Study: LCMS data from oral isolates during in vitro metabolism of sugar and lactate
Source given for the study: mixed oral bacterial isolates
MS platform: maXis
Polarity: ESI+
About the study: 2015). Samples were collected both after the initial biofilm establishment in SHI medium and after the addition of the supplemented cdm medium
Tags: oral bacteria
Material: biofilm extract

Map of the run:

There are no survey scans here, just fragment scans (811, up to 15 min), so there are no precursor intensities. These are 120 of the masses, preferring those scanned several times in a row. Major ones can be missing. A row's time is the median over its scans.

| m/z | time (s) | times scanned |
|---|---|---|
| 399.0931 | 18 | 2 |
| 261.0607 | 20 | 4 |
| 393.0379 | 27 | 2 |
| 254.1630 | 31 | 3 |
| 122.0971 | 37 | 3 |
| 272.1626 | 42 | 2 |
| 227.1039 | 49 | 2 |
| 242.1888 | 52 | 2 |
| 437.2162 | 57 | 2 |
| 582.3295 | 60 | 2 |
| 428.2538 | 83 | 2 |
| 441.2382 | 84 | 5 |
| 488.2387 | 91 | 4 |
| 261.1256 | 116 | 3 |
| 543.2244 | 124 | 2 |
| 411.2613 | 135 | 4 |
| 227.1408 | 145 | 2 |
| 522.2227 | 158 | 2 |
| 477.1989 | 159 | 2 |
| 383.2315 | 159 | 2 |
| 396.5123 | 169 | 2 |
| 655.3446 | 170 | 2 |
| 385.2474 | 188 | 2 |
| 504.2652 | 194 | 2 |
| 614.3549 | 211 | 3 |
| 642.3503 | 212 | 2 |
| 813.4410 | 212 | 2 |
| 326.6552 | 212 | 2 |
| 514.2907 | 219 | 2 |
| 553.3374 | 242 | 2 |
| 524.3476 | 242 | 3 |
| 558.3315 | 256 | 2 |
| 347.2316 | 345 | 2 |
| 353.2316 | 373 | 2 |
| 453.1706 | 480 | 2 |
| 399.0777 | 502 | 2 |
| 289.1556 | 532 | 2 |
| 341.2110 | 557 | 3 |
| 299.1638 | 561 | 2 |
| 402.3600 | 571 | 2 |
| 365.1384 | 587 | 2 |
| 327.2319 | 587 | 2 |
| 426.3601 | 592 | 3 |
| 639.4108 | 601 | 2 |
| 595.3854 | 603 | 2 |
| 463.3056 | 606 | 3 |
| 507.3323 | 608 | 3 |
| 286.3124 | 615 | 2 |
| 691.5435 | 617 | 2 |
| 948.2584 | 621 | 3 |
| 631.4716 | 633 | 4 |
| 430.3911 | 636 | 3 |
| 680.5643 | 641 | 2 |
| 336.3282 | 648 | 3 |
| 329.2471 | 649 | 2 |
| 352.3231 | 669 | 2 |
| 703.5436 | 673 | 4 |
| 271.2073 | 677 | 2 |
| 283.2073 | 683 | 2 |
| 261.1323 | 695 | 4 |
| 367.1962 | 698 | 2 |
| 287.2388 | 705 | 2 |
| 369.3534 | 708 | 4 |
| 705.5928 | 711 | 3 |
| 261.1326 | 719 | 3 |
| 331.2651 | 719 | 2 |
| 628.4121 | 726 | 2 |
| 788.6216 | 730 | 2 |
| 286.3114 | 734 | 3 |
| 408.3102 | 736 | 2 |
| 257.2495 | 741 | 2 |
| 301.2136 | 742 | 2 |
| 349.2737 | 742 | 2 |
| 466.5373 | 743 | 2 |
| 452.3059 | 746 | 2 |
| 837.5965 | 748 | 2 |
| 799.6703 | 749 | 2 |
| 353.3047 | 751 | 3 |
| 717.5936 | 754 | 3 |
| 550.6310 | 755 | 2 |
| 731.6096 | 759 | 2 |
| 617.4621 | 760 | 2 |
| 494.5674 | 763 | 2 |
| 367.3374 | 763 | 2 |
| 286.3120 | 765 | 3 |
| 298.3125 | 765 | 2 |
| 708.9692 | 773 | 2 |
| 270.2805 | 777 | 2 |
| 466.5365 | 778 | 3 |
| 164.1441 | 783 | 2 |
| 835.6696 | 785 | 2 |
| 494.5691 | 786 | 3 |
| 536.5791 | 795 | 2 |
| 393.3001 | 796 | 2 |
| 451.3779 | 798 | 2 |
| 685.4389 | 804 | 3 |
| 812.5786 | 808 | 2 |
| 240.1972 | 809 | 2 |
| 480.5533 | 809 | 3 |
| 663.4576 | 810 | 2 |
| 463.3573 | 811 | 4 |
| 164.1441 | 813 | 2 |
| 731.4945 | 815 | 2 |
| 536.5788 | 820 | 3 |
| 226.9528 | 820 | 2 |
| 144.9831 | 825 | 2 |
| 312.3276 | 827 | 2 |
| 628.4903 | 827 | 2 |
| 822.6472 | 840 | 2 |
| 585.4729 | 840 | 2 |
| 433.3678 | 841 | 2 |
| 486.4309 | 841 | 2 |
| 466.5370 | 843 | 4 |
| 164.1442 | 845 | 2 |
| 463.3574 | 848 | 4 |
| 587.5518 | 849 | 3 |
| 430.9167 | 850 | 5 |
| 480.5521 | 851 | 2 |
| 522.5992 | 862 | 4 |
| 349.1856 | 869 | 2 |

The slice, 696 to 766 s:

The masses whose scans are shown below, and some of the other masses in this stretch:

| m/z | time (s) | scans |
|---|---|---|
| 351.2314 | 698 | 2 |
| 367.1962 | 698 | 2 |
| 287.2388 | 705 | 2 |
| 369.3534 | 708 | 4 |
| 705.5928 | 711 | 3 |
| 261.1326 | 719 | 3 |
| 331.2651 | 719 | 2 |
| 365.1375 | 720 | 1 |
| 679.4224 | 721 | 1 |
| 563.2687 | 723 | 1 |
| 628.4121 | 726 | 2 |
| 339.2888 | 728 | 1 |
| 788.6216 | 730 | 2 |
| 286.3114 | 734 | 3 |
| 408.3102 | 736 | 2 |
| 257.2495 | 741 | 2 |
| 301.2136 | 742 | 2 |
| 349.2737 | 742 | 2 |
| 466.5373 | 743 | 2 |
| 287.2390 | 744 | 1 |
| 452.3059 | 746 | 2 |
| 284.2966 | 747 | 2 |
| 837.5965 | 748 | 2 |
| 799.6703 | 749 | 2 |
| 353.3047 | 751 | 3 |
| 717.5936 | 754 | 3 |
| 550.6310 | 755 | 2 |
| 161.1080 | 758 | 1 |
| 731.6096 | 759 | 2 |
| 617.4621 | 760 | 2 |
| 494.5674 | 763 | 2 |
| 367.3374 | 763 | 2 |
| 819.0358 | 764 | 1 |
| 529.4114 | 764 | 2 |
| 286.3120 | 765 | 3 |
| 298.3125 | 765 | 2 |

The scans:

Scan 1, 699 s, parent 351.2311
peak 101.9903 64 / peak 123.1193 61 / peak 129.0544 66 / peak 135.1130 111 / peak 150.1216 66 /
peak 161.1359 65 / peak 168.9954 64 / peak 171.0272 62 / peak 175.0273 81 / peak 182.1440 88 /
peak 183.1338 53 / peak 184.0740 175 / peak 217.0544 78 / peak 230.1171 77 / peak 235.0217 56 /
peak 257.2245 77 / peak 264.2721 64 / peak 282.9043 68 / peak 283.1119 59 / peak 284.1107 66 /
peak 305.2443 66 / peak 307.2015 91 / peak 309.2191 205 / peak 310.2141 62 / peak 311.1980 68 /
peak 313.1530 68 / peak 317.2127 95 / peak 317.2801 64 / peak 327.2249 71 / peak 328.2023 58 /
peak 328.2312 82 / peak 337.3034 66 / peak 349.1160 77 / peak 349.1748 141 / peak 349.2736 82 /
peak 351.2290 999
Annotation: Precursor loses C2H2O to 309.2191. By mass alone: 150.1216 C5H16N3O2+.

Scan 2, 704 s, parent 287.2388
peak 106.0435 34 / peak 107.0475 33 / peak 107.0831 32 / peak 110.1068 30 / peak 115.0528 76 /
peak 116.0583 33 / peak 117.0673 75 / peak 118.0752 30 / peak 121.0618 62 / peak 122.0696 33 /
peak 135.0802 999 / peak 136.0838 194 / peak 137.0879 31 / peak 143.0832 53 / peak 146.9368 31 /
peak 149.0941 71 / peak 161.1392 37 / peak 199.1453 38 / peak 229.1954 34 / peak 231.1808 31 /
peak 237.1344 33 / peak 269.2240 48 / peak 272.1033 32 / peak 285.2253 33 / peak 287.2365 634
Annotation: Ion C20H31O+, likely [M+H]+ of C20H30O; structure open. This scan alone may not settle the call. (p = 0.70).
Assigned peaks: 115.0528: C9H7+; 135.0802: C9H11O+; 149.0941: C10H13O+; 269.2240: C20H29+ (H2O lost); 287.2365: C20H31O+ (precursor)

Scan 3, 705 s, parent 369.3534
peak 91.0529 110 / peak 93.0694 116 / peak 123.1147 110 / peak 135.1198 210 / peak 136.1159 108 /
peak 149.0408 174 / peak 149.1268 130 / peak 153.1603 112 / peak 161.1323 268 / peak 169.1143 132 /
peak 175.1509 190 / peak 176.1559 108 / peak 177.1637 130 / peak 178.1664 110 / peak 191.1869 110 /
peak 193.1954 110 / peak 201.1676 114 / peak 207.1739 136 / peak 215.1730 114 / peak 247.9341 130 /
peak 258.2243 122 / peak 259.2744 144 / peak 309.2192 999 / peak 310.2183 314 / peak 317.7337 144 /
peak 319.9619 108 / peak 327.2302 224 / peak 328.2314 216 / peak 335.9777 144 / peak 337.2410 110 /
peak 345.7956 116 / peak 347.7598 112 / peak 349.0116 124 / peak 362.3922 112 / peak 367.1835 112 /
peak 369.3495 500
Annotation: Best ion formula, uncertain: C27H45+. This scan alone may not settle the call. Much of the strong signal is not assigned to this ion.

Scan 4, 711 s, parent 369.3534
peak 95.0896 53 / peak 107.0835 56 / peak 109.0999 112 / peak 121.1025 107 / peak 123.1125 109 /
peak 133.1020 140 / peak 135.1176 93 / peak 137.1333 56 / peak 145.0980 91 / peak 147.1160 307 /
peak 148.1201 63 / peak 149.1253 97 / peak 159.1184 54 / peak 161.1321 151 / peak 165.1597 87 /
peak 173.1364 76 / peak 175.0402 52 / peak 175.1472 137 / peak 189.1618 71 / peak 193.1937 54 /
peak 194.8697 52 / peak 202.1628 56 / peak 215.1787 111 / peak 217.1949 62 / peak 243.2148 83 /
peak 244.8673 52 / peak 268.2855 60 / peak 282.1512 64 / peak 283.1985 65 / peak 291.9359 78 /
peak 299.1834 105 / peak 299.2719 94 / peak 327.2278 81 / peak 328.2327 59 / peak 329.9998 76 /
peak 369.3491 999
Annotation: Composition C27H45+; not identified further.

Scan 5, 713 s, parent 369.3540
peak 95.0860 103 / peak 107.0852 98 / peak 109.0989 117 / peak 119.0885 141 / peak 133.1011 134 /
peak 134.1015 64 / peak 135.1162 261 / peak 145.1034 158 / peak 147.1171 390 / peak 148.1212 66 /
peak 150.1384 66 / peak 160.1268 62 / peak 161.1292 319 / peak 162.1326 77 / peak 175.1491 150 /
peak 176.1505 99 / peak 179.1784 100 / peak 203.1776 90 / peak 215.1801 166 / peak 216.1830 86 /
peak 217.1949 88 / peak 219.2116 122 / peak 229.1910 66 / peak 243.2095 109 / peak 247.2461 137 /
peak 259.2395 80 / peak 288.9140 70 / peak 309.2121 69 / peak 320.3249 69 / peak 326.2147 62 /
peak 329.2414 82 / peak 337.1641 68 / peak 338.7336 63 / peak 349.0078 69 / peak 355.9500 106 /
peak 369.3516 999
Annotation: Composition C27H45+; not identified further.

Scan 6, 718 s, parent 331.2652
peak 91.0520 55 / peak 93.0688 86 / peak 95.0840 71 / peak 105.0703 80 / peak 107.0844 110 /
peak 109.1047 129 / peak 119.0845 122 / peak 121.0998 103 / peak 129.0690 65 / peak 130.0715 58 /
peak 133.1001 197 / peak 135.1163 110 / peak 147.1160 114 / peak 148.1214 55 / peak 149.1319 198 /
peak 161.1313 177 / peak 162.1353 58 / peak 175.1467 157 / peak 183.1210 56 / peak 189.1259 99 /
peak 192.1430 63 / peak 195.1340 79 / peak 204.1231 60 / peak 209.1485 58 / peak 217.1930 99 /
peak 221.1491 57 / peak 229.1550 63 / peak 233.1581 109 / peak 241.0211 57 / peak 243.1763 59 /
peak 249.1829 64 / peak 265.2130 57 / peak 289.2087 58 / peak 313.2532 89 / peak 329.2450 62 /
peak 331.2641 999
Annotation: A weak lead: FA 22:5, C22H34O2, [M+H]+. (p = 0.67).
Assigned peaks: 93.0688: C7H9+; 95.0840: C7H11+; 105.0703: C8H9+; 107.0844: C8H11+; 119.0845: C9H11+; 121.0998: C9H13+; 129.0690: C10H9+; 133.1001: C10H13+; 135.1163: C10H15+; 147.1160: C11H15+; 149.1319: C11H17+; 161.1313: C12H17+; 175.1467: C13H19+; 189.1259: C13H17O+; 217.1930: C16H25+; 243.1763: C17H23O+ (C5H12O lost); 249.1829: C16H25O2+ (C6H10 lost); 265.2130: C17H29O2+ (C5H6 lost); 313.2532: C22H33O+ (H2O lost); 331.2641: C22H35O2+ (precursor)

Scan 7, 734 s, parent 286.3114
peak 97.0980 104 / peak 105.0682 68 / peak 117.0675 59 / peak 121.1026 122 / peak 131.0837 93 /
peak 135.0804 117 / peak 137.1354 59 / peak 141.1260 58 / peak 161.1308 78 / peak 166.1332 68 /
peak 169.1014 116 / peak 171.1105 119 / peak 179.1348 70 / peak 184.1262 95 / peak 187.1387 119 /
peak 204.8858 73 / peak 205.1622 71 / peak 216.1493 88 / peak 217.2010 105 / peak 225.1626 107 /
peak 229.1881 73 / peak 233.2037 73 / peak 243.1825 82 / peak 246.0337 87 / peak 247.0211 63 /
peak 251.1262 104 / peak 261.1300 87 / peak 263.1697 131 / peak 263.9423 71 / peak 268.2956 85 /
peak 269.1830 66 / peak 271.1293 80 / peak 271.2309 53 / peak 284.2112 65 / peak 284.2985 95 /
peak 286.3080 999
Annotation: Best ion formula, uncertain: C18H40NO+. This scan alone may not settle the call.

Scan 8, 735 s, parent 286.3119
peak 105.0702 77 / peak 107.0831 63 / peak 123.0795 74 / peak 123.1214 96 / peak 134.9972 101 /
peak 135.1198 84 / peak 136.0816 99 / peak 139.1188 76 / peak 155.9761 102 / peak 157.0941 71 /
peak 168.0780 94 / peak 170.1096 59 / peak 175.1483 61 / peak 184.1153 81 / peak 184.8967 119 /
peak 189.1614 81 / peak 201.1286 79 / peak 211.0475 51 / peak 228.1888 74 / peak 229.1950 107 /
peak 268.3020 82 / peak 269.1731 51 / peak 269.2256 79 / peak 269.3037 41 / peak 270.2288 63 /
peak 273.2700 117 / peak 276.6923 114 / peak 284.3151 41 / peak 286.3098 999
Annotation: Best ion formula, uncertain: C18H40NO+. This scan alone may not settle the call.

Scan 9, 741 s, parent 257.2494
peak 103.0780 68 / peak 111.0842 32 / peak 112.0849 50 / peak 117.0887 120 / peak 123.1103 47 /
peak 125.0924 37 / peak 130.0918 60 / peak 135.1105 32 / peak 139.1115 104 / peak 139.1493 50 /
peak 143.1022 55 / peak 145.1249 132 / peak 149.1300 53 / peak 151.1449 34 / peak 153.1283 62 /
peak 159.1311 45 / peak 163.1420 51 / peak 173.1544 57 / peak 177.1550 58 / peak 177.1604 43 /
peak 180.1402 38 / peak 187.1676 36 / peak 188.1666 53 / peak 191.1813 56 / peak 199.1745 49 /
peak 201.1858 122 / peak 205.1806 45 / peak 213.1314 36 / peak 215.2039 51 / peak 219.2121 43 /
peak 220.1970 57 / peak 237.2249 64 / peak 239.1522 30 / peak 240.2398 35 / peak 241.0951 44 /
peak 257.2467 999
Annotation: Best ion formula, uncertain: C16H33O2+.

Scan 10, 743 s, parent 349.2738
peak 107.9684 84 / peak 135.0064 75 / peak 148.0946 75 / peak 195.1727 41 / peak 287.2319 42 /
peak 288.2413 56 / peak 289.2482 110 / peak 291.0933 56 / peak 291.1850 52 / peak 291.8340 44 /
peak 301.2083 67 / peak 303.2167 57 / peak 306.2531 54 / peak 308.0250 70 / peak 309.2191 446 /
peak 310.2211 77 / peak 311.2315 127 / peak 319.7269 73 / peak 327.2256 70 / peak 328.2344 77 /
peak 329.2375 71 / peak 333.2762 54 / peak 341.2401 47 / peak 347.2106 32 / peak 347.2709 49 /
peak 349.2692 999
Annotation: Precursor loses C2H4O2 to 289.2482. By mass alone: 148.0946 C6H14NO3+.

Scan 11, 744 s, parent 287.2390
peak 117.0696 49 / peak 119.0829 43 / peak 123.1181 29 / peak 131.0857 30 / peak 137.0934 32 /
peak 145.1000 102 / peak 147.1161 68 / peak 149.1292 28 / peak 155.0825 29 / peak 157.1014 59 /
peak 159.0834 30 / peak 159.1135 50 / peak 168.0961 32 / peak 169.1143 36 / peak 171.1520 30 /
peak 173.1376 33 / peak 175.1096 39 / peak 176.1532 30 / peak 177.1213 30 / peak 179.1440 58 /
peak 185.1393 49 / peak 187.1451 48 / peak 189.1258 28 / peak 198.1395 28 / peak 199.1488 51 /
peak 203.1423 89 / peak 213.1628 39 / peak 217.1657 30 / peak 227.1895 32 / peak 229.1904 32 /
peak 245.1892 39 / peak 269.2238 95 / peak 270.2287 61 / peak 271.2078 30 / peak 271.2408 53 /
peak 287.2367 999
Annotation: Composition C20H31O+; not identified further. (p = 0.98).
Assigned peaks: 117.0696: C9H9+; 123.1181: C9H15+; 131.0857: C10H11+; 145.1000: C11H13+; 147.1161: C11H15+; 157.1014: C12H13+; 175.1096: C12H15O+; 179.1440: C12H19O+; 189.1258: C13H17O+ (C7H14 lost); 199.1488: C15H19+ (C5H12O lost); 203.1423: C14H19O+ (C6H12 lost); 213.1628: C16H21+ (C4H10O lost); 245.1892: C17H25O+ (C3H6 lost); 269.2238: C20H29+ (H2O lost); 271.2078: C19H27O+ (CH4 lost); 287.2367: C20H31O+ (precursor)
Candidates for C20H30O [M+H]+, with the chance of each: 0.23 Dehydroabietinol, CC(C)c1ccc2c(c1)CCC1C(C)(CO)CCCC21C; 0.77 something else

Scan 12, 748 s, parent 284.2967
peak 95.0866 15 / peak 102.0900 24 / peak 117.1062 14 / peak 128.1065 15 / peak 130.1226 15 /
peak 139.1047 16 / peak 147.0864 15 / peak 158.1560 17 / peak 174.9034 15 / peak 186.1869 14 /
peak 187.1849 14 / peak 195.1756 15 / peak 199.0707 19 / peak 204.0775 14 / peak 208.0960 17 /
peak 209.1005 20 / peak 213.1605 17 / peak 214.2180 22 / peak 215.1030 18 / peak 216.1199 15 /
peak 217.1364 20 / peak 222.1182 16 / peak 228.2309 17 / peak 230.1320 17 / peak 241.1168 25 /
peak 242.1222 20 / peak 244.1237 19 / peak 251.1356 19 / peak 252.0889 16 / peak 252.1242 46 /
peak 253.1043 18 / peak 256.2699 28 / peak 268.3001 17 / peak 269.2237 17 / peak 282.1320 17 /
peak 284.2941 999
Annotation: Best ion formula, uncertain: C18H38NO+.

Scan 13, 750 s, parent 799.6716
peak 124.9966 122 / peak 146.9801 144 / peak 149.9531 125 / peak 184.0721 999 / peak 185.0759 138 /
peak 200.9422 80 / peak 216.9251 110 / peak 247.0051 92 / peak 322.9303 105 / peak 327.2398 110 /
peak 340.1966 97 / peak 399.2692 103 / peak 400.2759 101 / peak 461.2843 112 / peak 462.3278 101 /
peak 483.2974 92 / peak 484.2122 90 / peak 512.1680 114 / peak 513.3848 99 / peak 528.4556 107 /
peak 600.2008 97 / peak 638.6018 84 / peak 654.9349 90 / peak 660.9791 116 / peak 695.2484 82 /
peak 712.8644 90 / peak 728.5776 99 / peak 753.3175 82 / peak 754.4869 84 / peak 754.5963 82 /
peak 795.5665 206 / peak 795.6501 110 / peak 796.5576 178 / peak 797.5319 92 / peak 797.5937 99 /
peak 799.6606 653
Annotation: Ion C46H92N2O6P+, likely [M+H]+ of C46H91N2O6P; structure open. (p = 0.74).
Assigned peaks: 124.9966: C4HN2O3+; 184.0721: C5H15NO4P+; 462.3278: C24H49NO5P+; 799.6606: C46H92N2O6P+ (precursor)

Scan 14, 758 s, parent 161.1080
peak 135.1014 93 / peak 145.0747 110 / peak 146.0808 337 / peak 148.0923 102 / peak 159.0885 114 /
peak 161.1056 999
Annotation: Best ion formula, uncertain: C10H13N2+. This spectrum alone may not be enough to confirm it.

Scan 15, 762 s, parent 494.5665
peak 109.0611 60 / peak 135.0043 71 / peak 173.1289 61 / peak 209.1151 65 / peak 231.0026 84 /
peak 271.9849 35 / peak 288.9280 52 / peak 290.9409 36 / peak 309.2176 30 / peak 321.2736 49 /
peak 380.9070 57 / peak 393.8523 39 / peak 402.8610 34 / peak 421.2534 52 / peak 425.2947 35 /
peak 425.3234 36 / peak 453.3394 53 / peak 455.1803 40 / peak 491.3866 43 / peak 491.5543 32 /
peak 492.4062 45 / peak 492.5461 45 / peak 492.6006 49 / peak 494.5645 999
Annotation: Best ion formula, uncertain: C34H72N+. This scan alone may not settle the call.

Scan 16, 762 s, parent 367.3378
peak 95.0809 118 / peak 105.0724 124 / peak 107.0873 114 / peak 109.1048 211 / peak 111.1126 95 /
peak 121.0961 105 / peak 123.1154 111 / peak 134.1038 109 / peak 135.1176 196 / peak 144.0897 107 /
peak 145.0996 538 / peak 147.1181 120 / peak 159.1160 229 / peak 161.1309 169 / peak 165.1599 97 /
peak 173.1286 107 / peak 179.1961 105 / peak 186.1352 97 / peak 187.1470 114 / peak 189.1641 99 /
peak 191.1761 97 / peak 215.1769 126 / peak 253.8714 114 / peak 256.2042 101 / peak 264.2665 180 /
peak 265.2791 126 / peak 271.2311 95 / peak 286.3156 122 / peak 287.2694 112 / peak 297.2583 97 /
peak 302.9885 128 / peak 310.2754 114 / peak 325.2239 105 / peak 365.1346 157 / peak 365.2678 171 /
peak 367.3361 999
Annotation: Best ion formula, uncertain: C27H43+. This scan alone may not settle the call.

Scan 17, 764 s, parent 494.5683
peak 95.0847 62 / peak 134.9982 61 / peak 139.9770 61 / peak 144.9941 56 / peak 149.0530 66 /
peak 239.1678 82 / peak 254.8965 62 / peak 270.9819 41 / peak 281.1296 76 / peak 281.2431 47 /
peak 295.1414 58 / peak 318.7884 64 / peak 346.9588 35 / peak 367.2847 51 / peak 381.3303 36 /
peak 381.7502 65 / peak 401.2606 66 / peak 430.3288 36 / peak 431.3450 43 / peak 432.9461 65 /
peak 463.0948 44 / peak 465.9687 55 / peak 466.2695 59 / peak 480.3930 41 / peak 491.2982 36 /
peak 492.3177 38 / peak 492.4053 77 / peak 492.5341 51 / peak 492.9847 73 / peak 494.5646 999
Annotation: Best ion formula, uncertain: C34H72N+.

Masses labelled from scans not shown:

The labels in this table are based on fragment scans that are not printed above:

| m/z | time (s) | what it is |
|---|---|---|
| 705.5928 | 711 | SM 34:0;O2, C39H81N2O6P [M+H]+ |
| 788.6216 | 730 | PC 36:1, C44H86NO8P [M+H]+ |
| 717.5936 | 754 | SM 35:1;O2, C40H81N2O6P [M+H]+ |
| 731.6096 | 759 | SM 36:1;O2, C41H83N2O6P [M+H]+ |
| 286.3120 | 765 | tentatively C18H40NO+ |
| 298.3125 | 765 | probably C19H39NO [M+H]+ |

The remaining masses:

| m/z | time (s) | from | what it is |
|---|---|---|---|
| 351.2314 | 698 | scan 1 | no label |
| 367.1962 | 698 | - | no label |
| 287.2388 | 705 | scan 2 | probably C20H30O [M+H]+ |
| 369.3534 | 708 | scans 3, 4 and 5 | tentatively C27H45+ (the spectrum may be mixed) |
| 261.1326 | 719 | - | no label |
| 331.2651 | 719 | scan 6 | tentatively FA 22:5, C22H34O2 [M+H]+ |
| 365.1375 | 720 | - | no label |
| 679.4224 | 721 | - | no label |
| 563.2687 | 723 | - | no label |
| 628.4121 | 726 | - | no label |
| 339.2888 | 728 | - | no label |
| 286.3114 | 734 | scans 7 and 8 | tentatively C18H40NO+ |
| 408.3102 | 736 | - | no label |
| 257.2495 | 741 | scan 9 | tentatively C16H33O2+ |
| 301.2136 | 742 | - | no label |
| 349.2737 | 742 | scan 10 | no label |
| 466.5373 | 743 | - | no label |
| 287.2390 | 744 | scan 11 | C20H31O+ |
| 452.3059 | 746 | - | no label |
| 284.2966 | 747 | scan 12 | tentatively C18H38NO+ |
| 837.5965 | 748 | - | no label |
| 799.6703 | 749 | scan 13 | probably C46H91N2O6P [M+H]+ |
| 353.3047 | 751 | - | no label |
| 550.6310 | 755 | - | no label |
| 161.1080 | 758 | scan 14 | tentatively C10H13N2+ |
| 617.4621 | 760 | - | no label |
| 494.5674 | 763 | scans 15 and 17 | tentatively C34H72N+ |
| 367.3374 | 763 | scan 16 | tentatively C27H43+ |
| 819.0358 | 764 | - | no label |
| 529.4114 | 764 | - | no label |